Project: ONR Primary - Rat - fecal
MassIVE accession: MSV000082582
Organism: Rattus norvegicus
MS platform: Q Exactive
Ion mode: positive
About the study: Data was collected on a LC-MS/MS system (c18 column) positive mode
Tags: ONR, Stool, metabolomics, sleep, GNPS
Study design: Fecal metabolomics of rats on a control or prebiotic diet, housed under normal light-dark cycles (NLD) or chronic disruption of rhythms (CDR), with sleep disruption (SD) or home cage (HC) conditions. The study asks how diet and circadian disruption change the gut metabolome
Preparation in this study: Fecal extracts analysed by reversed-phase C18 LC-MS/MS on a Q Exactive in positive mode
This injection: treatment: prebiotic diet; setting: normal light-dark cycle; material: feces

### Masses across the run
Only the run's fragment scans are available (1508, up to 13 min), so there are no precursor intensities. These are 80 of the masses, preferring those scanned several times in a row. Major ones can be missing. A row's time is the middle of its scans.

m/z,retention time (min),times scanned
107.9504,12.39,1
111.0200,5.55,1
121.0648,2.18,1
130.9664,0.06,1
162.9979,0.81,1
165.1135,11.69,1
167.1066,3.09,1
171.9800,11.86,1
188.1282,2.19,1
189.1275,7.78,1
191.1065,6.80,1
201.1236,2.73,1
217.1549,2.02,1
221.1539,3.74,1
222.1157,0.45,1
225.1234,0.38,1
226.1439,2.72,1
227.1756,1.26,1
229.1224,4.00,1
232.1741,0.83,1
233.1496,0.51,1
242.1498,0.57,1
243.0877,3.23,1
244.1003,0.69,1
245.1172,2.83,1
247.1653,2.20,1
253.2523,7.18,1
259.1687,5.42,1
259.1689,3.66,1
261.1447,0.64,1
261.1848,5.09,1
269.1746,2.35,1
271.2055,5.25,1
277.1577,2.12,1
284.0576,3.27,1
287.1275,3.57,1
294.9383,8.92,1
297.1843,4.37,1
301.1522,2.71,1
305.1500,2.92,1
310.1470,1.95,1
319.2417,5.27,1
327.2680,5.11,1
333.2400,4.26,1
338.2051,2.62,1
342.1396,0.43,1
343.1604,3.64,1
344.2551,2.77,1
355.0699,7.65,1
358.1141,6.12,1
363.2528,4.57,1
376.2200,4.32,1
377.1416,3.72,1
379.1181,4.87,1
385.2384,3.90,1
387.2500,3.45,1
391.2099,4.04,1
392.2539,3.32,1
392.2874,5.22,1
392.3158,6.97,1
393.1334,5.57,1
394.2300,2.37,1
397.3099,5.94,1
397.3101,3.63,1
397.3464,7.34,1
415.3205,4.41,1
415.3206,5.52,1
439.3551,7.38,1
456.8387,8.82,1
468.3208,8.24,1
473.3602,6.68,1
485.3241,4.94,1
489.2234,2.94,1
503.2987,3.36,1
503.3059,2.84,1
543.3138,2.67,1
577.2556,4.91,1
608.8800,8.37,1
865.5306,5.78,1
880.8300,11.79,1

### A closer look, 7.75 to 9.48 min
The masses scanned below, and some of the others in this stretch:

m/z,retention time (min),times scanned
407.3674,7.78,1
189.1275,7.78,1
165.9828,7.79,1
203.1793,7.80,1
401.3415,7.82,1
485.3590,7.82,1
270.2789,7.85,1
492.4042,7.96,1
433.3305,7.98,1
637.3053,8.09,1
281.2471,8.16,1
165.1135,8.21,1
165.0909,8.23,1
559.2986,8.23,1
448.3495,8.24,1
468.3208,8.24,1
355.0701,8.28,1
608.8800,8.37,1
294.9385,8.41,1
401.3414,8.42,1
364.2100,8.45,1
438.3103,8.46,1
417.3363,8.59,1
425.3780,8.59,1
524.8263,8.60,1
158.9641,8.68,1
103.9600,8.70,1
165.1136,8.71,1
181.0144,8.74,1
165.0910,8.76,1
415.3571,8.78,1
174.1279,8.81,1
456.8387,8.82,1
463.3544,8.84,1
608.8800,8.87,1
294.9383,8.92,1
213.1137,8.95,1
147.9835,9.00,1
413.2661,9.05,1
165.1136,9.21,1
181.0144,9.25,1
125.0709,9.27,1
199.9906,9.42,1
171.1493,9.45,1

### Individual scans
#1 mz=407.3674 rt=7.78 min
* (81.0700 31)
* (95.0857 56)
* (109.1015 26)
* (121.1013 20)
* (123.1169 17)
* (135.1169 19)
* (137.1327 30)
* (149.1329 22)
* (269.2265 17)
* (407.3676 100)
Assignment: Ion formula C30H47+; adduct and structure open. Confidence 0.97.
Peaks: 407.3676 C30H47+ (precursor); 269.2265 C20H29+; 149.1329 C11H17+; 137.1327 C10H17+; 135.1169 C10H15+; 123.1169 C9H15+; 121.1013 C9H13+; 109.1015 C8H13+; 95.0857 C7H11+; 81.0700 C6H9+

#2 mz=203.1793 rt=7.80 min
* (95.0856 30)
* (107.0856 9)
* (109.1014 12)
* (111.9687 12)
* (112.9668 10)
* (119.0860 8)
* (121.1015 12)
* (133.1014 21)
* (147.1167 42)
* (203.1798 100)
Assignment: Ion formula C15H23+; adduct and structure open. Confidence 1.00.
Peaks: 203.1798 C15H23+ (precursor); 147.1167 C11H15+; 133.1014 C10H13+; 121.1015 C9H13+; 119.0860 C9H11+; 109.1014 C8H13+; 107.0856 C8H11+; 95.0856 C7H11+

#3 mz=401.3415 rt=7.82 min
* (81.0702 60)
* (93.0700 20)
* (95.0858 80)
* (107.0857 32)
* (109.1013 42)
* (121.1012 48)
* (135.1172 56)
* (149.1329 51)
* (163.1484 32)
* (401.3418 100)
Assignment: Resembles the [M+H-H2O]+ spectrum of Lithocholic acid (CC(CCC(=O)O)C1CCC2C3CCC4CC(O)CCC4(C)C3CCC12C, m/z 359.2945); the precursor differs by +C3H6. Ion formula C27H45O2+. The formula is firmer than the structure.
Peaks: 401.3418 C27H45O2+ (precursor); 163.1484 C12H19+; 149.1329 C11H17+; 135.1172 C10H15+; 121.1012 C9H13+; 109.1013 C8H13+; 107.0857 C8H11+; 95.0858 C7H11+; 93.0700 C7H9+; 81.0702 C6H9+

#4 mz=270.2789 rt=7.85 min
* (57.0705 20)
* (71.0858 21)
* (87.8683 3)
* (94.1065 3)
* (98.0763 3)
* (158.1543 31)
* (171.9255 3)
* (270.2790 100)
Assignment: Ion C17H36NO+, likely [M+H]+ of C17H35NO; structure open. Confidence 0.97.
Peaks: 270.2790 C17H36NO+ (precursor); 158.1543 C9H20NO+; 71.0858 C5H11+; 57.0705 C4H9+
Structure candidates for C17H35NO [M+H]+, most likely first: N,N-bis(2-ethylhexyl)formamide, CCCCC(CC)CN(C=O)CC(CC)CCCC, p=0.28; N,N-dioctylformamide, CCCCCCCCN(C=O)CCCCCCCC, p=0.06; N-octylnonanamide, CCCCCCCCNC(=O)CCCCCCCC, p=0.04; none of these, p=0.62

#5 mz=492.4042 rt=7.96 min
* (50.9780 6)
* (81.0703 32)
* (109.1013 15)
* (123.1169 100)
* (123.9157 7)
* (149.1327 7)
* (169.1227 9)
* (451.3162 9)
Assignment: Ion formula C30H54NO4+; adduct and structure open. Confidence 0.98.
Peaks: 169.1227 C10H17O2+; 149.1327 C11H17+; 123.1169 C9H15+; 109.1013 C8H13+; 81.0703 C6H9+

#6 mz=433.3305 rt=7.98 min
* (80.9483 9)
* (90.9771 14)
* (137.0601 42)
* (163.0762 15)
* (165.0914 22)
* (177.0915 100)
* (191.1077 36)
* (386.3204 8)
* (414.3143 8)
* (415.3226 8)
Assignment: Ion formula C27H45O4+; adduct and structure open. Confidence 1.00. Class: Prenol lipids.
Peaks: 415.3226 C27H43O3+; 191.1077 C12H15O2+; 177.0915 C11H13O2+; 165.0914 C10H13O2+; 163.0762 C10H11O2+; 137.0601 C8H9O2+

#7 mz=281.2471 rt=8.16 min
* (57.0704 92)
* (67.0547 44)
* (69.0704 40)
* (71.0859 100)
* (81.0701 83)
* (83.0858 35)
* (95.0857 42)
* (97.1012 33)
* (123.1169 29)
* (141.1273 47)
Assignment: Ion formula C18H33O2+; adduct and structure open. Confidence 1.00. Class: Fatty Acyls.
Peaks: 141.1273 C9H17O+; 123.1169 C9H15+; 97.1012 C7H13+; 95.0857 C7H11+; 83.0858 C6H11+; 81.0701 C6H9+; 71.0859 C5H11+; 69.0704 C5H9+; 67.0547 C5H7+; 57.0704 C4H9+

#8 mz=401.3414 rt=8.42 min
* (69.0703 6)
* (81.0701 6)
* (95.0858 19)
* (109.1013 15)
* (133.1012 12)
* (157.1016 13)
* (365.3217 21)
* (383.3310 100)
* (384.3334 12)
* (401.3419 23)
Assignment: Ion formula C27H45O2+; adduct and structure open. Confidence 1.00. Class: Steroids and steroid derivatives.
Peaks: 401.3419 C27H45O2+ (precursor); 383.3310 C27H43O+; 365.3217 C27H41+; 157.1016 C12H13+; 133.1012 C10H13+; 109.1013 C8H13+; 95.0858 C7H11+; 81.0701 C6H9+; 69.0703 C5H9+

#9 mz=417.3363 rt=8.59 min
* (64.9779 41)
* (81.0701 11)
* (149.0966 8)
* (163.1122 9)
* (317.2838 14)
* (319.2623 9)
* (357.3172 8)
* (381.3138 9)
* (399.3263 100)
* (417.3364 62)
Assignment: Ion formula C27H45O3+; adduct and structure open. Confidence 1.00.
Peaks: 417.3364 C27H45O3+ (precursor); 399.3263 C27H43O2+; 317.2838 C22H37O+; 163.1122 C11H15O+; 149.0966 C10H13O+; 81.0701 C6H9+

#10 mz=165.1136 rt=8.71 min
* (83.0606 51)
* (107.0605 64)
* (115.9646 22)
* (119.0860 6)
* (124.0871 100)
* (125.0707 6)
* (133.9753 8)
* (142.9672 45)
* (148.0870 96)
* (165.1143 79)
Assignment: Ion formula C8H13N4+; adduct and structure open. Confidence 1.00.
Peaks: 165.1143 C8H13N4+ (precursor); 148.0870 C8H10N3+; 124.0871 C6H10N3+; 107.0605 C6H7N2+; 83.0606 C4H7N2+

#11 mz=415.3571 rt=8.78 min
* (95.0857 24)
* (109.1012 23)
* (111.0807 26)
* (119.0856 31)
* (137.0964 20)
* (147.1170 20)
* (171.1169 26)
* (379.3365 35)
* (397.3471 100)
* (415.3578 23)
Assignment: Ion C28H47O2+, likely [M+H]+ of C28H46O2; structure open. Confidence 0.88.
Peaks: 415.3578 C28H47O2+ (precursor); 397.3471 C28H45O+; 379.3365 C28H43+; 171.1169 C13H15+; 147.1170 C11H15+; 137.0964 C9H13O+; 119.0856 C9H11+; 111.0807 C7H11O+; 109.1012 C8H13+; 95.0857 C7H11+

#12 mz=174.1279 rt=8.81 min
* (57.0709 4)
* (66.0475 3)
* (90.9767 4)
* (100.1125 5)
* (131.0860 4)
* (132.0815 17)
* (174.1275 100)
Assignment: Ion C12H16N+, likely [M+H]+ of C12H15N; structure open. Confidence 0.99.
Peaks: 174.1275 C12H16N+ (precursor); 132.0815 C9H10N+; 131.0860 C10H11+; 57.0709 C4H9+

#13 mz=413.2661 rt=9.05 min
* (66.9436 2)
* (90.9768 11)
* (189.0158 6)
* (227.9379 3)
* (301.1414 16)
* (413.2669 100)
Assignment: Tentatively Dioctyl Phthalate, CCCCCCCCOC(=O)c1ccccc1C(=O)OCCCCCCCC or a related isomer (C24H38O4, [M+Na]+). Confidence 0.52.
Peaks: 413.2669 C24H38NaO4+ (precursor); 301.1414 C16H22NaO4+; 189.0158 C8H6NaO4+
Structure candidates for C24H38O4 [M+Na]+, most likely first: Dioctyl Phthalate, CCCCCCCCOC(=O)c1ccccc1C(=O)OCCCCCCCC, p=0.41; Diisooctyl phthalate, CC(C)CCCCCOC(=O)c1ccccc1C(=O)OCCCCCC(C)C, p=0.13; CCCCCCC(C)OC(=O)c1ccccc1C(=O)OC(C)CCCCCC, p=0.05; bis(2-methylheptyl) benzene-1,2-dicarboxylate, CCCCCC(C)COC(=O)c1ccccc1C(=O)OCC(C)CCCCC, p=0.04; none of these, p=0.37

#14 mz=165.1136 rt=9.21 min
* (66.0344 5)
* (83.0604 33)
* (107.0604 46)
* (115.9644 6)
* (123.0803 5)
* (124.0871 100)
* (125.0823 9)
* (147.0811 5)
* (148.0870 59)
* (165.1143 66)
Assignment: Ion formula C8H13N4+; adduct and structure open. Confidence 1.00.
Peaks: 165.1143 C8H13N4+ (precursor); 148.0870 C8H10N3+; 125.0823 C5H9N4+; 124.0871 C6H10N3+; 107.0604 C6H7N2+; 83.0604 C4H7N2+; 66.0344 C4H4N+

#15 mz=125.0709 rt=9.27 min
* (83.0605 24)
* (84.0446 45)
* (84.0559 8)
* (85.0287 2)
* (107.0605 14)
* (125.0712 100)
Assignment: Ion formula C6H9N2O+; adduct and structure open. Confidence 1.00.
Peaks: 125.0712 C6H9N2O+ (precursor); 107.0605 C6H7N2+; 84.0446 C4H6NO+; 83.0605 C4H7N2+

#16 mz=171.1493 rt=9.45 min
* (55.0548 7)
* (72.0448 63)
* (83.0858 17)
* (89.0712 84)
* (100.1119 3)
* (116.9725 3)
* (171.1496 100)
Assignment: Ion C9H19N2O+, likely [M+H]+ of C9H18N2O; structure open. Confidence 0.90.
Peaks: 171.1496 C9H19N2O+ (precursor); 89.0712 C3H9N2O+; 83.0858 C6H11+; 72.0448 C3H6NO+; 55.0548 C4H7+
Structure candidates for C9H18N2O [M+H]+, most likely first: 3-Cyclohexyl-1,1-dimethylurea, CN(C)C(=O)NC1CCCCC1, p=0.28; none of these, p=0.72

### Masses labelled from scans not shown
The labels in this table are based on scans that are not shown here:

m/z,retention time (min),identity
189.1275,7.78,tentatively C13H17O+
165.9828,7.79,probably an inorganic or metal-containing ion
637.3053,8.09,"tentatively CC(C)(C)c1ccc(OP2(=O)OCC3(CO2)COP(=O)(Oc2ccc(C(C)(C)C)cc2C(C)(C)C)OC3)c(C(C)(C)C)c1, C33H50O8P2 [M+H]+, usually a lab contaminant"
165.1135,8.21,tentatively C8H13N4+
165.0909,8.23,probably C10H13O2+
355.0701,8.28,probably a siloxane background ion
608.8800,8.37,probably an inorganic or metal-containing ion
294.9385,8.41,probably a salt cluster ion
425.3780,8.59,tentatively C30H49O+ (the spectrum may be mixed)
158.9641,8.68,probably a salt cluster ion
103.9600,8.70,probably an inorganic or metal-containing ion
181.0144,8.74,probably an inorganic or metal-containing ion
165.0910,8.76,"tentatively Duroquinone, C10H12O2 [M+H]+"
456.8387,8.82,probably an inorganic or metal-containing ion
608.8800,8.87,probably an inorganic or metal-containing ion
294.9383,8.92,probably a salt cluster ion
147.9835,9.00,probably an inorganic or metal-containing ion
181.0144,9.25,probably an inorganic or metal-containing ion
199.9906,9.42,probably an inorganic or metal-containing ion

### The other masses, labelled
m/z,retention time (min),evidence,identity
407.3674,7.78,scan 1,C30H47+
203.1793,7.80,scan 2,C15H23+
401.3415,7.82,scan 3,C27H45O2+
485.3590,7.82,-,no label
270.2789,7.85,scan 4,probably C17H35NO [M+H]+
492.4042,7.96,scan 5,C30H54NO4+
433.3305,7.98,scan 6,C27H45O4+
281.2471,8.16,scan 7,C18H33O2+
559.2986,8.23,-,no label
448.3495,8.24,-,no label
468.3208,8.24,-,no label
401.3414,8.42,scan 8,C27H45O2+
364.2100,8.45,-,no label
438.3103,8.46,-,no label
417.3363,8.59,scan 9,C27H45O3+
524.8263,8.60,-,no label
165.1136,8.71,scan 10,C8H13N4+
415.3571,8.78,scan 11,probably C28H46O2 [M+H]+
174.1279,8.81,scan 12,probably C12H15N [M+H]+
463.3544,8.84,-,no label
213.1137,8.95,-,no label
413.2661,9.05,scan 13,"tentatively Dioctyl Phthalate or an isomer, C24H38O4 [M+Na]+, usually a lab contaminant"
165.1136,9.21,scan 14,C8H13N4+
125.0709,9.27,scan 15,C6H9N2O+
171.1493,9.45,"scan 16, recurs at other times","probably C9H18N2O [M+H]+ (perhaps background, or a peak's tail)"